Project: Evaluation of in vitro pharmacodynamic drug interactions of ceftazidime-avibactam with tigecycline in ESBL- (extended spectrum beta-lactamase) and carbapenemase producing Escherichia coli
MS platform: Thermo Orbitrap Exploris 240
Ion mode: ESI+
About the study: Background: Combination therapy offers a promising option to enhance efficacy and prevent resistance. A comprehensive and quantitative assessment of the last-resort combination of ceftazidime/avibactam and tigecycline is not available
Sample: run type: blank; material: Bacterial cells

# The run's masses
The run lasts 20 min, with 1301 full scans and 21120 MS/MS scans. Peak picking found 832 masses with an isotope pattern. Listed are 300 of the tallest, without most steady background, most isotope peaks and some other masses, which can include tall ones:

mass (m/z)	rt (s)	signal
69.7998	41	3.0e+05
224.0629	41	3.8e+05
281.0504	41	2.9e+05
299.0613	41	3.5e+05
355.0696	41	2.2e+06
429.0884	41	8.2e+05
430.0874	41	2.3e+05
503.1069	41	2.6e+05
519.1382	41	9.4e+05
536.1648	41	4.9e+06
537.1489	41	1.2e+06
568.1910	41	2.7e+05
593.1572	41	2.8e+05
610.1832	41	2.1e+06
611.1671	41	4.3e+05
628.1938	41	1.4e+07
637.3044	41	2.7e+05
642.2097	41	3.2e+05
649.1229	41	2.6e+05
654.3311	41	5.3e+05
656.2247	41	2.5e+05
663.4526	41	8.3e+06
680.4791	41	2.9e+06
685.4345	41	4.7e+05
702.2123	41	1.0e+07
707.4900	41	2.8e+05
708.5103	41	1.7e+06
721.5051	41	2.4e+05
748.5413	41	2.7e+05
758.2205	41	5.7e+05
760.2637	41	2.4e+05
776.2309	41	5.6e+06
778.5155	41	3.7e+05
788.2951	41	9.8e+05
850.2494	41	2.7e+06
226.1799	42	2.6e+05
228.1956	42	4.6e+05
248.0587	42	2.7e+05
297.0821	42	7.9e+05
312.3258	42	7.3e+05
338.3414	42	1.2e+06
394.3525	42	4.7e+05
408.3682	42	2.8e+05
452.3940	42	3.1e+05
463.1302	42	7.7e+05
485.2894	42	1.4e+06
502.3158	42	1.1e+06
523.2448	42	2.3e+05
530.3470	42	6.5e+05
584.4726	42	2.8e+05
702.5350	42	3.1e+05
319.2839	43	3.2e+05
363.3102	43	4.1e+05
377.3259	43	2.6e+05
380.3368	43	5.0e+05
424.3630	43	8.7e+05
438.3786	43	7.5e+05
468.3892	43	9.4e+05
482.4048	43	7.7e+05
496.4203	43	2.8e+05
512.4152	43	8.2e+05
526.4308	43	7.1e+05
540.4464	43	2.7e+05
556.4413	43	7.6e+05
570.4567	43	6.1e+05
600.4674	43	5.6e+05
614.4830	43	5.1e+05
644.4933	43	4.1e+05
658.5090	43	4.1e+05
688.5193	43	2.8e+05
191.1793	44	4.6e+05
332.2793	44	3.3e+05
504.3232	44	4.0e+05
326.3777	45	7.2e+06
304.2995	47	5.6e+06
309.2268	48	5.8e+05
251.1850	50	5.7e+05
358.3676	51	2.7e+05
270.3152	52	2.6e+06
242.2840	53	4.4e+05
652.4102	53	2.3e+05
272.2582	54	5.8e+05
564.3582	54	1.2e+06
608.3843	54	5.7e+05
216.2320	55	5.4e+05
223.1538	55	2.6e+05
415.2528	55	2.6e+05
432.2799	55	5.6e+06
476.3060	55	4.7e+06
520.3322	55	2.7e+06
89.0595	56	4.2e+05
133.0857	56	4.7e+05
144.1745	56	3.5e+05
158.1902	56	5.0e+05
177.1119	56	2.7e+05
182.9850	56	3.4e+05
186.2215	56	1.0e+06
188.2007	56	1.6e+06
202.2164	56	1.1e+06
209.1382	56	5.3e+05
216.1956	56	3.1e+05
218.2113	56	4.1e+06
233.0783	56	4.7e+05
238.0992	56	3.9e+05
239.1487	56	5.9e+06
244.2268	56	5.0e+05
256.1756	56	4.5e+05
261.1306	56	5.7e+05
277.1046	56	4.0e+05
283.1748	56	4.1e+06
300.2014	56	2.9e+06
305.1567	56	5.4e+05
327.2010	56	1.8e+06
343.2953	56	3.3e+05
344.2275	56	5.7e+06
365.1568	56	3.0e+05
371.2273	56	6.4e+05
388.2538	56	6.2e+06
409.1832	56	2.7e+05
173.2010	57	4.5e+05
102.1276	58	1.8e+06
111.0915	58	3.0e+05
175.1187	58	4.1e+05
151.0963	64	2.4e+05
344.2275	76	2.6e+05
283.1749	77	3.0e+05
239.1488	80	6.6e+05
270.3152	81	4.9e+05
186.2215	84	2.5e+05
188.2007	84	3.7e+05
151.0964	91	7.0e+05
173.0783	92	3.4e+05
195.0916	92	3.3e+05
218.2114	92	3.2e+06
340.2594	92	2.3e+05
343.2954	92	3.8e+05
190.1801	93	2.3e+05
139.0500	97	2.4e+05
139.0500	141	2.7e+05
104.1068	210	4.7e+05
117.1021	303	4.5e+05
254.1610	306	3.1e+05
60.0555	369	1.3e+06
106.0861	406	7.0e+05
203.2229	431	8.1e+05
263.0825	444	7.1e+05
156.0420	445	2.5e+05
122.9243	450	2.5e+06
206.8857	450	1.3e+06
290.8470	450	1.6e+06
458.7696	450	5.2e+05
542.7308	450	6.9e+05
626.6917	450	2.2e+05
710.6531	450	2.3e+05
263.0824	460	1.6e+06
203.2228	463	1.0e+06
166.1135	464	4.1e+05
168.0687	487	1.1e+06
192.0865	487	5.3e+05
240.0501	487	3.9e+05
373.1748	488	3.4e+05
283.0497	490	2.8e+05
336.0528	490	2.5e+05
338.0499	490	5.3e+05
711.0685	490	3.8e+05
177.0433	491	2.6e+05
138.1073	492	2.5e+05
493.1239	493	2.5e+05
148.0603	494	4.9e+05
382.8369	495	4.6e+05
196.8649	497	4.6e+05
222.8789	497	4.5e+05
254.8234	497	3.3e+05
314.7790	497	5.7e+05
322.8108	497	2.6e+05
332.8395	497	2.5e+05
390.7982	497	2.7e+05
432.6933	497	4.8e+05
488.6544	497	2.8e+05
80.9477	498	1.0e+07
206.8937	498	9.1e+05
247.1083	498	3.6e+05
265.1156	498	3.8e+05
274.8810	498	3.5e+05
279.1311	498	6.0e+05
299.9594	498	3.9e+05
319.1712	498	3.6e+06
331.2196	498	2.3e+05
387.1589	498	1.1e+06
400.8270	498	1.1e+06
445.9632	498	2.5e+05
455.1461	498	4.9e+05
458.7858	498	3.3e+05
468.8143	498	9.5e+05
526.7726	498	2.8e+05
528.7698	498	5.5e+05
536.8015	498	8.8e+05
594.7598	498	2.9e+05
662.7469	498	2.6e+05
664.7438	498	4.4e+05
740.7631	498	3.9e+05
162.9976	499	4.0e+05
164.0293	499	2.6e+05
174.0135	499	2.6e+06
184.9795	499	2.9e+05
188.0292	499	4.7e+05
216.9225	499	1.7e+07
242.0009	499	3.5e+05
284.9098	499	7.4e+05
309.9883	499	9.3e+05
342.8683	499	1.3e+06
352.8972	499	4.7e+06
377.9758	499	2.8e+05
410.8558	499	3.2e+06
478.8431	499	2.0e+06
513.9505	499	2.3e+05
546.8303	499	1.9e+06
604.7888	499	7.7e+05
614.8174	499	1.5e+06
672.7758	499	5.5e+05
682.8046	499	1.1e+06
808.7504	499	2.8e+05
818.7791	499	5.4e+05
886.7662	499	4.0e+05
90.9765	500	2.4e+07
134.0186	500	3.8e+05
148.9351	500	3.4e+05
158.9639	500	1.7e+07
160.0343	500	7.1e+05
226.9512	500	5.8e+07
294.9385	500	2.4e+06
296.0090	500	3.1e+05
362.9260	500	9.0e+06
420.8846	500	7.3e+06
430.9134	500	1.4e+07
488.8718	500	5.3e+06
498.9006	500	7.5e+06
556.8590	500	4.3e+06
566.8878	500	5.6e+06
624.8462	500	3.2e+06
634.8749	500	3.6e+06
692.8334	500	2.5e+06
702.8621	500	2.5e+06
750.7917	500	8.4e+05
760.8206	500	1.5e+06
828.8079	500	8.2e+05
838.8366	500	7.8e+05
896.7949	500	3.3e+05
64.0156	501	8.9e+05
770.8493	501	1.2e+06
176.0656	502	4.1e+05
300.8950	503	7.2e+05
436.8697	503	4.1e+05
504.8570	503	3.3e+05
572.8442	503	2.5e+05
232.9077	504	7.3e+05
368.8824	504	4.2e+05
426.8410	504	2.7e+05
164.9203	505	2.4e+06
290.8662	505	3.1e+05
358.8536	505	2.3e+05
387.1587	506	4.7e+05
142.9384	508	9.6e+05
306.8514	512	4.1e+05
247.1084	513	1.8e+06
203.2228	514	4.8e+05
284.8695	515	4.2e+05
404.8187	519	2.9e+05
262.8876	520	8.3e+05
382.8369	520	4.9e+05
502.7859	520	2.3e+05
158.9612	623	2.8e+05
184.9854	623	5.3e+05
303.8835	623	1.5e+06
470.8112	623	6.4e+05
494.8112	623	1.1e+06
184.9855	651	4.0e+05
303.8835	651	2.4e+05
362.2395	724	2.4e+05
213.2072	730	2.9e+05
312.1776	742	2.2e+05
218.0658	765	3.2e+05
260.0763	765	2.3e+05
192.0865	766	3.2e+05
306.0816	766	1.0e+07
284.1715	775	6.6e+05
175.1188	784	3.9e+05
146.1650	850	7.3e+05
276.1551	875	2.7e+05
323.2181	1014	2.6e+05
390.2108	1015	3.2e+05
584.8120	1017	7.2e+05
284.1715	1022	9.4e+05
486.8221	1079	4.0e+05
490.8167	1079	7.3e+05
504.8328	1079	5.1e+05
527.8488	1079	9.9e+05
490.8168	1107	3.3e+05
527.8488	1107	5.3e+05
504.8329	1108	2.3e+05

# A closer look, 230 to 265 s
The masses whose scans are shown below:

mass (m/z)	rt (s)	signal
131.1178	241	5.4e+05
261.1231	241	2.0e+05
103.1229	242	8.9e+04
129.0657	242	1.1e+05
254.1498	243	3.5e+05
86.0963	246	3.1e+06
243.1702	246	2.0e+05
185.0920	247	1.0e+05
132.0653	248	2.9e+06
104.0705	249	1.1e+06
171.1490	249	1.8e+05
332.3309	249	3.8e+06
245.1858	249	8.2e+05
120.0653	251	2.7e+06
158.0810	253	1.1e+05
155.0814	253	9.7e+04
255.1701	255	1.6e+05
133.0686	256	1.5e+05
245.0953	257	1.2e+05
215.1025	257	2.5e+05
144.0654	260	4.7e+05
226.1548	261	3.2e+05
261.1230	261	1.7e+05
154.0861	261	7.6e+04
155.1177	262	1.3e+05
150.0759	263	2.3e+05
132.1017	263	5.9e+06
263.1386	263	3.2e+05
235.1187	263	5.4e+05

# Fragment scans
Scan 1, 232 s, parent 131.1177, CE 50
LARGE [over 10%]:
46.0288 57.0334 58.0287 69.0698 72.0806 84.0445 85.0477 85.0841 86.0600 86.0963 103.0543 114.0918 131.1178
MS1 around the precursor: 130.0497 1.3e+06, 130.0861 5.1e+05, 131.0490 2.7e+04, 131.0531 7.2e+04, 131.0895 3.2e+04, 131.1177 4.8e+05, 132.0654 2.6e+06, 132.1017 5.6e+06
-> Likely formula C6H14N2O ([M+H]+, ion C6H15N2O+). Likely class: Carboxylic acids and derivatives.
Peaks: 46.0288 = CH4NO+ (C5H11N lost); 57.0334 = C3H5O+ (C3H10N2 lost); 58.0287 = C2H4NO+ (C4H11N lost); 69.0698 = C5H9+ (CH6N2O lost); 72.0806 = C4H10N+ (C2H5NO lost); 86.0600 = C4H8NO+ (C2H7N lost); 86.0963 = C5H12N+ (CH3NO lost); 114.0918 = C6H12NO+ (NH3 lost); 131.1178 = C6H15N2O+ precursor
Structure candidates for C6H14N2O [M+H]+, most likely first: 45% N-(5-aminopentyl)formamide, NCCCCCNC=O; 55% none of these

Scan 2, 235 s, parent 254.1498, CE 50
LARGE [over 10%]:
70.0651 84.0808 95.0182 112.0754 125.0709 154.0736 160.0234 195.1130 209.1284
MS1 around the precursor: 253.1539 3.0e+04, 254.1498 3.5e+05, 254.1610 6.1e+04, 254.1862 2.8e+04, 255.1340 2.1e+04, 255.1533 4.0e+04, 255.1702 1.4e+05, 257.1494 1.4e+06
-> Ion formula C12H20N3O3+; adduct and structure open.
Peaks: 70.0651 = C4H8N+ (C8H12N2O3 lost); 84.0808 = C5H10N+ (C7H10N2O3 lost); 112.0754 = C6H10NO+ (C6H10N2O2 lost); 125.0709 = C6H9N2O+ (C6H11NO2 lost); 154.0736 = C7H10N2O2+•; 195.1130 = C10H15N2O2+ (C2H5NO lost); 209.1284 = C11H17N2O2+ (CH3NO lost)

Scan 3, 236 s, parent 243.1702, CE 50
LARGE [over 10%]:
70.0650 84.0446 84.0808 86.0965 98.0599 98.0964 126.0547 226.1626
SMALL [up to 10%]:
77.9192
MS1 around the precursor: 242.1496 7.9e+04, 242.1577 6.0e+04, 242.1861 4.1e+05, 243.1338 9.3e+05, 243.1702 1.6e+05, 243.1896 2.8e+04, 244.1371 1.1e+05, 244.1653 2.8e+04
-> Ion formula C12H23N2O3+; adduct and structure open.
Peaks: 70.0650 = C4H8N+ (C8H15NO3 lost); 84.0446 = C4H6NO+ (C8H17NO2 lost); 84.0808 = C5H10N+ (C7H13NO3 lost); 86.0965 = C5H12N+ (C7H11NO3 lost); 98.0599 = C5H8NO+ (C7H15NO2 lost); 98.0964 = C6H12N+ (C6H11NO3 lost); 126.0547 = C6H8NO2+ (C6H15NO lost)

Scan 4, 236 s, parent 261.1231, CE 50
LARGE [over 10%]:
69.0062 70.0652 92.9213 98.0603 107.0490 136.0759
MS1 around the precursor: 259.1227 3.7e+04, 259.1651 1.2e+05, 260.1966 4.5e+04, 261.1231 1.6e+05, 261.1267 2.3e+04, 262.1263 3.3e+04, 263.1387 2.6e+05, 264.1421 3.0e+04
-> [M+H]+ of C14H16N2O3: cyclo(tyrosyl-prolyl), O=C1NC(Cc2ccc(O)cc2)C(=O)N2CCCC12, or an isomer much like it. Likely class: Carboxylic acids and derivatives.
Peaks: 70.0652 = C4H8N+ (C10H9NO3 lost); 98.0603 = C5H8NO+ (C9H9NO2 lost); 107.0490 = C7H7O+ (C7H10N2O2 lost); 136.0759 = C8H10NO+ (C6H7NO2 lost)

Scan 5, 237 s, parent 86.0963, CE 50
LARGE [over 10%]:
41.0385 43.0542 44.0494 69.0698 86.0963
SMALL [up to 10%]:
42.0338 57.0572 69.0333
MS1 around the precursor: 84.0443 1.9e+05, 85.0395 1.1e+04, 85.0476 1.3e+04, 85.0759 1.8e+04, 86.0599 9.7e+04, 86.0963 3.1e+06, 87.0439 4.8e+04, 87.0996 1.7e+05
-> Ion formula C5H12N+; adduct and structure open. May be an in-source fragment.
Peaks: 41.0385 = C3H5+ (C2H7N lost); 42.0338 = C2H4N+ (C3H8 lost); 43.0542 = C3H7+ (C2H5N lost); 44.0494 = C2H6N+ (C3H6 lost); 69.0698 = C5H9+ (NH3 lost); 86.0963 = C5H12N+ precursor

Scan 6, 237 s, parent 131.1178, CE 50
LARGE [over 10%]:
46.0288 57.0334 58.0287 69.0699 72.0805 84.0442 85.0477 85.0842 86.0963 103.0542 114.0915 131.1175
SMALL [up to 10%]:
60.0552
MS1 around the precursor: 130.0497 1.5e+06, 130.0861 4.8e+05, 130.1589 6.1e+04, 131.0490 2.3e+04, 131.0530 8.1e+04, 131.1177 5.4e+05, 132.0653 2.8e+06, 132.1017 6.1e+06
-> Likely formula C6H14N2O ([M+H]+, ion C6H15N2O+). Likely class: Carboxylic acids and derivatives.
Peaks: 46.0288 = CH4NO+ (C5H11N lost); 57.0334 = C3H5O+ (C3H10N2 lost); 58.0287 = C2H4NO+ (C4H11N lost); 69.0699 = C5H9+ (CH6N2O lost); 72.0805 = C4H10N+ (C2H5NO lost); 86.0963 = C5H12N+ (CH3NO lost); 114.0915 = C6H12NO+ (NH3 lost); 131.1175 = C6H15N2O+ precursor
Structure candidates for C6H14N2O [M+H]+, most likely first: 45% N-(5-aminopentyl)formamide, NCCCCCNC=O; 55% none of these

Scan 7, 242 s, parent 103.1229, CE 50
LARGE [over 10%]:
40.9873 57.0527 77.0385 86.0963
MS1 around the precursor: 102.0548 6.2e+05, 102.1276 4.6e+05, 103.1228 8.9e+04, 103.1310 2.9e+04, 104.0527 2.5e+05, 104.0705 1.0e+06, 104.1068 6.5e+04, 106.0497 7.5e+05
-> Likely formula C5H14N2 ([M+H]+, ion C5H15N2+).

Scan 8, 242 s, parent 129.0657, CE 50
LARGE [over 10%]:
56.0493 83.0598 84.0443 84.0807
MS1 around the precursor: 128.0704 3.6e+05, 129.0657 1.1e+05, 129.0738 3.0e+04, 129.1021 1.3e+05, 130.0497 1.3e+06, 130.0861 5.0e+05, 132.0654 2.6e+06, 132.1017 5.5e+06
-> Ion formula probably C5H9N2O2+. The call may need more than this one scan. Much of the strong signal is not assigned to this ion. The spectrum may be mixed.

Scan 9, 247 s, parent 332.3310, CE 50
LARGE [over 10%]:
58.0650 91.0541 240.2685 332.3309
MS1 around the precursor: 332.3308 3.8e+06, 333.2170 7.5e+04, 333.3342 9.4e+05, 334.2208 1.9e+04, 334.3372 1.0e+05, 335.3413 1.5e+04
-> Ion formula C23H42N+; adduct and structure open.
Peaks: 58.0650 = C3H8N+; 91.0541 = C7H7+; 240.2685 = C16H34N+ (C7H8 lost); 332.3309 = C23H42N+ precursor

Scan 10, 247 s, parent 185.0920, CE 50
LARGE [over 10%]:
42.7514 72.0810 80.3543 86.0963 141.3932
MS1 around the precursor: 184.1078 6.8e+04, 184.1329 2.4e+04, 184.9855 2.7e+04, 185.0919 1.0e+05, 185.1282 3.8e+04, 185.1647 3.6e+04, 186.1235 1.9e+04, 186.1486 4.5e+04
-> Likely formula C8H12N2O3 ([M+H]+, ion C8H13N2O3+). The spectrum may be mixed.
Peaks: 72.0810 = C4H10N+ (C4H3NO3 lost); 86.0963 = C5H12N+ (C3HNO3 lost)

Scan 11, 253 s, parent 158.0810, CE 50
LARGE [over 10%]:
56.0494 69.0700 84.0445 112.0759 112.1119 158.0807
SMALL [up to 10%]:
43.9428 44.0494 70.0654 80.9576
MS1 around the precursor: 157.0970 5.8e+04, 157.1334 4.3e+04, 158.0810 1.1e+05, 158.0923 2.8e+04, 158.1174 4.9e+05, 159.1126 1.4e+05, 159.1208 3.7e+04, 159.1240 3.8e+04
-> Likely formula C7H11NO3 ([M+H]+, ion C7H12NO3+). The spectrum may be mixed.

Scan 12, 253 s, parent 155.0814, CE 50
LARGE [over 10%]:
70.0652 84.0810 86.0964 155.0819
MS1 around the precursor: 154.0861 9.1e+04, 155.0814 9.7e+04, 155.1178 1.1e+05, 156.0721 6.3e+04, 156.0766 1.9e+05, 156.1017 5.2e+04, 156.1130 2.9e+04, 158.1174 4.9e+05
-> Likely formula C7H10N2O2 ([M+H]+, ion C7H11N2O2+). The spectrum may be mixed.
Peaks: 70.0652 = C4H8N+ (C3H3NO2 lost); 84.0810 = C5H10N+ (C2HNO2 lost); 155.0819 = C7H11N2O2+ precursor

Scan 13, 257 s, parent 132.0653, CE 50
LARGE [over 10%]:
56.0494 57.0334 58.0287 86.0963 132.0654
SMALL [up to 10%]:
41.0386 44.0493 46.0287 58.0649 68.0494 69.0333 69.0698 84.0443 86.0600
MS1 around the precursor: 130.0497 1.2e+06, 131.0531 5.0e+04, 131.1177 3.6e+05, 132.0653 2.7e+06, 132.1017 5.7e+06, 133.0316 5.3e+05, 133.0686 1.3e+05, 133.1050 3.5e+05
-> Ion formula C5H10NO3+; adduct and structure open. The spectrum may be mixed.

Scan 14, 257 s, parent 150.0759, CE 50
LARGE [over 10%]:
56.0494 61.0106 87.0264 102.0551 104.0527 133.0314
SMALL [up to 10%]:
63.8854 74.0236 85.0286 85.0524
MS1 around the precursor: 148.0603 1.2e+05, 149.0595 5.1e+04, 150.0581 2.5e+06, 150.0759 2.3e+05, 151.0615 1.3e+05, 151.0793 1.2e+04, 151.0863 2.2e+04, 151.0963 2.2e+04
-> Likely formula C5H11NO4 ([M+H]+, ion C5H12NO4+). Much of the strong signal is not assigned to this ion. The spectrum may be mixed.

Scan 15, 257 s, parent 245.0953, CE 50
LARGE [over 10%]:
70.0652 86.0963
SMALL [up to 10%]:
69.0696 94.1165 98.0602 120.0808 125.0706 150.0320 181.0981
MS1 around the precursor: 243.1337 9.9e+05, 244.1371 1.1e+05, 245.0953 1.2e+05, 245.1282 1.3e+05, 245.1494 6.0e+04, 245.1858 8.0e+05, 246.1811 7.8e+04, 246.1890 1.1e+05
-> Likely formula C10H16N2O3S ([M+H]+, ion C10H17N2O3S+). Likely class: Carboxylic acids and derivatives. The spectrum may be mixed.
Peaks: 69.0696 = C5H9+ (C5H8N2O3S lost); 70.0652 = C4H8N+ (C6H9NO3S lost); 86.0963 = C5H12N+ (C5H5NO3S lost); 98.0602 = C5H8NO+ (C5H9NO2S lost); 120.0808 = C8H10N+ (C2H7NO3S lost); 125.0706 = C6H9N2O+ (C4H8O2S lost)
Structure candidates for C10H16N2O3S [M+H]+, most likely first: 15% Cyclo(L-Pro-OMet), C[S+]([O-])CCC1NC(=O)C2CCCN2C1=O; 85% none of these

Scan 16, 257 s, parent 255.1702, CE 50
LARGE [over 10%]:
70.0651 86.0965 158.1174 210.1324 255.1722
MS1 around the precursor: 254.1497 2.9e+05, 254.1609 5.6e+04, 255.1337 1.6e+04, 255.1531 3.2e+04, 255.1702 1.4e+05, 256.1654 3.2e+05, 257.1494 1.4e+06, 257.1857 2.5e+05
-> Ion formula probably C13H23N2O3+.
Peaks: 70.0651 = C4H8N+ (C9H15NO3 lost); 86.0965 = C5H12N+ (C8H11NO3 lost); 158.1174 = C8H16NO2+ (C5H7NO lost); 255.1722 = C13H23N2O3+ precursor

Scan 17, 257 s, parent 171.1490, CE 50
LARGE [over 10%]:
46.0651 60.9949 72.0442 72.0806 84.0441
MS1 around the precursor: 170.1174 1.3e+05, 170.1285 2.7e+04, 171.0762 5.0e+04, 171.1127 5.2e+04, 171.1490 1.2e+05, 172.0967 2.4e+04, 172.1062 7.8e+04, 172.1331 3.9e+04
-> Likely formula C9H18N2O ([M+H]+, ion C9H19N2O+). The spectrum may be mixed.
Peaks: 46.0651 = C2H8N+ (C7H11NO lost); 72.0442 = C3H6NO+ (C6H13N lost); 72.0806 = C4H10N+ (C5H9NO lost); 84.0441 = C4H6NO+ (C5H13N lost)

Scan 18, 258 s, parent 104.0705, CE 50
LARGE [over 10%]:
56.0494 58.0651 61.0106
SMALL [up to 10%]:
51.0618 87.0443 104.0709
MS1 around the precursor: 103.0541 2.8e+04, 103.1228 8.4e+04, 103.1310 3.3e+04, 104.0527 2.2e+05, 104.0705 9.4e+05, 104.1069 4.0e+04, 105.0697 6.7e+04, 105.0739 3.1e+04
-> Likely formula C4H9NO2 ([M+H]+, ion C4H10NO2+).
Peaks: 56.0494 = C3H6N+ (CH4O2 lost); 58.0651 = C3H8N+ (CH2O2 lost); 87.0443 = C4H7O2+ (NH3 lost); 104.0709 = C4H10NO2+ precursor
Structure candidates for C4H9NO2 [M+H]+, most likely first: 11% (3-aminooxetan-3-yl)methanol, NC1(CO)COC1; 89% none of these

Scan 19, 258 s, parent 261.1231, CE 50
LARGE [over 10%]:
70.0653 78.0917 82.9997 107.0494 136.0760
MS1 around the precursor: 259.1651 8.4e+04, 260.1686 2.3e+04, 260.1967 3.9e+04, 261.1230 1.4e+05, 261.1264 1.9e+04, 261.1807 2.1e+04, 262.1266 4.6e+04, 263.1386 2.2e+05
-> Tentatively cyclo(tyrosyl-prolyl), O=C1NC(Cc2ccc(O)cc2)C(=O)N2CCCC12 or a related isomer (C14H16N2O3, [M+H]+). Likely class: Carboxylic acids and derivatives.
Peaks: 70.0653 = C4H8N+ (C10H9NO3 lost); 82.9997 = C3HNO2+•; 107.0494 = C7H7O+ (C7H10N2O2 lost); 136.0760 = C8H10NO+ (C6H7NO2 lost)
Structure candidates for C14H16N2O3 [M+H]+, most likely first: 32% cyclo(tyrosyl-prolyl), O=C1NC(Cc2ccc(O)cc2)C(=O)N2CCCC12; 68% none of these

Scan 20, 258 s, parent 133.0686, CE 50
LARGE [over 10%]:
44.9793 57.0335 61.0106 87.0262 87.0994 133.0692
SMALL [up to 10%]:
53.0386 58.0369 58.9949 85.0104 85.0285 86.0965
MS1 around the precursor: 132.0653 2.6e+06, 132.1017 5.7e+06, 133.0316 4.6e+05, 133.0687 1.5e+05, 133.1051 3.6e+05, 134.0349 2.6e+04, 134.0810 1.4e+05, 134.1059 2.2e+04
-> Ion formula C5H10NO3+; adduct and structure open. What was isolated is the M+1 isotope of that ion. The spectrum may be mixed.

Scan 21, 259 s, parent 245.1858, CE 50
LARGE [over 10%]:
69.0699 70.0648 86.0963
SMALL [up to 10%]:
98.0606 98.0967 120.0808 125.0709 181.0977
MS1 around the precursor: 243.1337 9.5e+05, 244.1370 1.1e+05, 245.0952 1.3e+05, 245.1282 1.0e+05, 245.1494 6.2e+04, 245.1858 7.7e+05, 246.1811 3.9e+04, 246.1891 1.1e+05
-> Tentatively H-Leu-Ile-OH, CCC(C)C(NC(=O)C(N)CC(C)C)C(=O)O or a related isomer (C12H24N2O3, [M+H]+).
Peaks: 69.0699 = C5H9+ (C7H16N2O3 lost); 70.0648 = C4H8N+ (C8H17NO3 lost); 86.0963 = C5H12N+ (C7H13NO3 lost); 98.0606 = C5H8NO+ (C7H17NO2 lost); 98.0967 = C6H12N+ (C6H13NO3 lost); 120.0808 = C8H10N+; 125.0709 = C6H9N2O+

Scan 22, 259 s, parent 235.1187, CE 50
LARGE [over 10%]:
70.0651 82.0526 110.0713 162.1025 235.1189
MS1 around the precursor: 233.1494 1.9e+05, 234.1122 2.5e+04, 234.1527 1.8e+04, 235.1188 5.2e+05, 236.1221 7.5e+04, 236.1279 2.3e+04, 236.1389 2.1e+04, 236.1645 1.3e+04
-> [M+H]+ of C11H14N4O2, probably Cyclo(his-pro), O=C1C(Cc2cnc[nH]2)N=C(O)C2CCCN12. Likely class: Carboxylic acids and derivatives.
Peaks: 70.0651 = C4H8N+ pyrrolinium (proline/pyrrolidine immonium); 110.0713 = C5H8N3+ histidine immonium; 162.1025 = C9H12N3+ (C2H3NO2 lost); 235.1189 = C11H15N4O2+ precursor
Structure candidates for C11H14N4O2 [M+H]+, most likely first: 86% Cyclo(his-pro), O=C1C(Cc2cnc[nH]2)N=C(O)C2CCCN12; 14% none of these

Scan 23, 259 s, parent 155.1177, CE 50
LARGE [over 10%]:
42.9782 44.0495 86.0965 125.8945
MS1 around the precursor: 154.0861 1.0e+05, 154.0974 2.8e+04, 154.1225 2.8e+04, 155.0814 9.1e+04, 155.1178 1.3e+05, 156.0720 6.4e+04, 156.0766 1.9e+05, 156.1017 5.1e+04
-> Likely formula C8H14N2O ([M+H]+, ion C8H15N2O+).
Peaks: 44.0495 = C2H6N+ (C6H9NO lost); 86.0965 = C5H12N+ (C3H3NO lost)

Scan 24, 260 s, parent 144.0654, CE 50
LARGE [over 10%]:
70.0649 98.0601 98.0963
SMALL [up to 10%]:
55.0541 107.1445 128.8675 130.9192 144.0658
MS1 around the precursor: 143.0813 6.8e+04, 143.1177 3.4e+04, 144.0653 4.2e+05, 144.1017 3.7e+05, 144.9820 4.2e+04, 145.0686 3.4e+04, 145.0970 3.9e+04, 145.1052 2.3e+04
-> Likely formula C6H9NO3 ([M+H]+, ion C6H10NO3+).
Peaks: 55.0541 = C4H7+ (C2H3NO3 lost); 70.0649 = C4H8N+ (C2H2O3 lost); 98.0601 = C5H8NO+ (CH2O2 lost); 144.0658 = C6H10NO3+ precursor

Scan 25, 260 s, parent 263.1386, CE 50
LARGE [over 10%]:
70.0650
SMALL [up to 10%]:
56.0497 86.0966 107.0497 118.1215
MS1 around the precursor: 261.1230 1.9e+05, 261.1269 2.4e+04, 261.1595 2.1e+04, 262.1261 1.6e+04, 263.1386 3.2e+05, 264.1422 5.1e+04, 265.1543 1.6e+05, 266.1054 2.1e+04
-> Ion formula probably C14H19N2O3+.
Peaks: 56.0497 = C3H6N+; 70.0650 = C4H8N+ (C10H11NO3 lost); 86.0966 = C5H12N+ (C9H7NO3 lost); 107.0497 = C7H7O+ (C7H12N2O2 lost)

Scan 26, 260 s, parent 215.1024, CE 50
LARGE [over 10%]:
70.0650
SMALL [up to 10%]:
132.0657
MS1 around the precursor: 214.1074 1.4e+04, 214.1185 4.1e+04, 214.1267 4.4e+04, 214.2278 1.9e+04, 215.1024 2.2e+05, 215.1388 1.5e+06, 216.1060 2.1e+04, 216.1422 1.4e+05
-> Likely formula C9H14N2O4 ([M+H]+, ion C9H15N2O4+). Likely class: Carboxylic acids and derivatives. The spectrum may be mixed.
Peaks: 70.0650 = C4H8N+ (C5H7NO4 lost); 132.0657 = C5H10NO3+ (C4H5NO lost)

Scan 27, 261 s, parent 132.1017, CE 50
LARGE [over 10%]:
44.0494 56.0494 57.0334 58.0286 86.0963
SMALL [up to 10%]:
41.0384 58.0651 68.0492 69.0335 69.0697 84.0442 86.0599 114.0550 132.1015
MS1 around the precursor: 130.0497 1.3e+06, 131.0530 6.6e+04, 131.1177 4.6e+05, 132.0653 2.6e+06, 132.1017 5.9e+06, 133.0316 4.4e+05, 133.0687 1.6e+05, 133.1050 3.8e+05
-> [M+H]+ of C6H13NO2; probably Leucine, CC(C)CC(N)C(=O)O or a near isomer. Likely class: Carboxylic acids and derivatives.
Peaks: 41.0384 = C3H5+ (C3H9NO2 lost); 44.0494 = C2H6N+ (C4H8O2 lost); 56.0494 = C3H6N+ (C3H8O2 lost); 57.0334 = C3H5O+ (C3H9NO lost); 58.0286 = C2H4NO+ (C4H10O lost); 58.0651 = C3H8N+ (C3H6O2 lost); 68.0492 = C4H6N+; 69.0335 = C4H5O+; 69.0697 = C5H9+ (CH5NO2 lost); 84.0442 = C4H6NO+; 86.0599 = C4H8NO+ (C2H6O lost); 86.0963 = C5H12N+ (CH2O2 lost); 132.1015 = C6H14NO2+ precursor

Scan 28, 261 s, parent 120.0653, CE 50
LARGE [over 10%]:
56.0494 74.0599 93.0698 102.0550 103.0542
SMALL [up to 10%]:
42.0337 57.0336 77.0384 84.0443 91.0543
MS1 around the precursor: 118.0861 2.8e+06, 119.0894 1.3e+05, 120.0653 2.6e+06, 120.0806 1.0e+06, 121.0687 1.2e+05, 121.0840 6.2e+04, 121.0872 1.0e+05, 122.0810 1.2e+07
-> Ion formula C4H10NO3+; adduct and structure open. Likely class: Carboxylic acids and derivatives.
Peaks: 56.0494 = C3H6N+ (CH2O2 + H2O lost); 74.0599 = C3H8NO+ (CH2O2 lost); 84.0443 = C4H6NO+ (2 H2O lost); 102.0550 = C4H8NO2+ (H2O lost)

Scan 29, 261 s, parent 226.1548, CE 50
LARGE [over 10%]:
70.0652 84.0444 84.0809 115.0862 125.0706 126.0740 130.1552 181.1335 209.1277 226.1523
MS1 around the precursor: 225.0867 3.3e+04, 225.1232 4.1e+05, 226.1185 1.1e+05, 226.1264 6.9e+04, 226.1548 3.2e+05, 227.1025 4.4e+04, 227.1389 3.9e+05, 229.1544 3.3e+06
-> Likely formula C11H19N3O2 ([M+H]+, ion C11H20N3O2+). Likely class: Carboxylic acids and derivatives.
Peaks: 70.0652 = C4H8N+ (C7H12N2O2 lost); 84.0444 = C4H6NO+ (C7H14N2O lost); 84.0809 = C5H10N+ (C6H10N2O2 lost); 115.0862 = C5H11N2O+ (C6H9NO lost); 125.0706 = C6H9N2O+ (C5H11NO lost); 181.1335 = C10H17N2O+ (CH3NO lost); 209.1277 = C11H17N2O2+ (NH3 lost); 226.1523 = C11H20N3O2+ precursor

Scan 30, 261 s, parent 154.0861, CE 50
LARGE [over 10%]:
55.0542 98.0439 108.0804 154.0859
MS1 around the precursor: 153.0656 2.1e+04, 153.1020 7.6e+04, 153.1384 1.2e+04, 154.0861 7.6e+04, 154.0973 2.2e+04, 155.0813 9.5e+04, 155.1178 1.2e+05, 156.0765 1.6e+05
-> Likely formula C8H11NO2 ([M+H]+, ion C8H12NO2+).
Peaks: 55.0542 = C4H7+ (C4H5NO2 lost); 108.0804 = C7H10N+ (CH2O2 lost); 154.0859 = C8H12NO2+ precursor

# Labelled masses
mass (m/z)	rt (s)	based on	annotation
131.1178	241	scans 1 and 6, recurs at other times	probably C6H14N2O [M+H]+ (perhaps background, or a peak's tail)
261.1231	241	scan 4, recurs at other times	cyclo(tyrosyl-prolyl) or an isomer, C14H16N2O3 [M+H]+ (perhaps background, or a peak's tail)
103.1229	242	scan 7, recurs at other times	probably C5H14N2 [M+H]+ (perhaps background, or a peak's tail)
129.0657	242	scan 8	tentatively C5H9N2O2+ (the spectrum may be mixed)
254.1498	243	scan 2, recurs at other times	C12H20N3O3+ (perhaps background, or a peak's tail)
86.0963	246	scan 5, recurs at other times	C5H12N+ (perhaps background, or a peak's tail)
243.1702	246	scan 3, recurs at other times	C12H23N2O3+ (perhaps background, or a peak's tail)
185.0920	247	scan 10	probably C8H12N2O3 [M+H]+ (the spectrum may be mixed)
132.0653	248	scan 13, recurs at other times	probably C5H10NO3+ (the spectrum may be mixed) (perhaps background, or a peak's tail)
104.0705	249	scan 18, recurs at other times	probably C4H9NO2 [M+H]+ (perhaps background, or a peak's tail)
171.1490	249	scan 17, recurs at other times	probably C9H18N2O [M+H]+ (the spectrum may be mixed) (perhaps background, or a peak's tail)
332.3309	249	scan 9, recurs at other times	C23H42N+ (perhaps background, or a peak's tail)
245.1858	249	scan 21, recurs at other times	tentatively H-Leu-Ile-OH or an isomer, C12H24N2O3 [M+H]+ (perhaps background, or a peak's tail)
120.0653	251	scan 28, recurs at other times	C4H10NO3+ (perhaps background, or a peak's tail)
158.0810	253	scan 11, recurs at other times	probably C7H11NO3 [M+H]+ (the spectrum may be mixed) (perhaps background, or a peak's tail)
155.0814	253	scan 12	probably C7H10N2O2 [M+H]+ (the spectrum may be mixed)
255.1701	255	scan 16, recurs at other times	tentatively C13H23N2O3+ (perhaps background, or a peak's tail)
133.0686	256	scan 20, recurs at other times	perhaps an isotope peak of C5H10NO3+ (perhaps background, or a peak's tail)
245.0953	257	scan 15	probably C10H16N2O3S [M+H]+ (the spectrum may be mixed)
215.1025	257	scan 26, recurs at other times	probably C9H14N2O4 [M+H]+ (the spectrum may be mixed) (perhaps background, or a peak's tail)
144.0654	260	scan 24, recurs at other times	probably C6H9NO3 [M+H]+ (perhaps background, or a peak's tail)
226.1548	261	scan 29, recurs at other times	probably C11H19N3O2 [M+H]+ (perhaps background, or a peak's tail)
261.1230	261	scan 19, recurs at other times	tentatively cyclo(tyrosyl-prolyl) or an isomer, C14H16N2O3 [M+H]+ (perhaps background, or a peak's tail)
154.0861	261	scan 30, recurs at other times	probably C8H11NO2 [M+H]+ (perhaps background, or a peak's tail)
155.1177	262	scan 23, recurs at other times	probably C8H14N2O [M+H]+ (perhaps background, or a peak's tail)
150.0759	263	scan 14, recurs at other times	probably C5H11NO4 [M+H]+ (the spectrum may be mixed) (perhaps background, or a peak's tail)
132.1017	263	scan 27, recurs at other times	likely Leucine or an isomer, C6H13NO2 [M+H]+ (perhaps background, or a peak's tail)
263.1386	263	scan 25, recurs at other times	tentatively C14H19N2O3+ (perhaps background, or a peak's tail)
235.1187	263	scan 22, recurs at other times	likely Cyclo(his-pro), C11H14N4O2 [M+H]+ (perhaps background, or a peak's tail)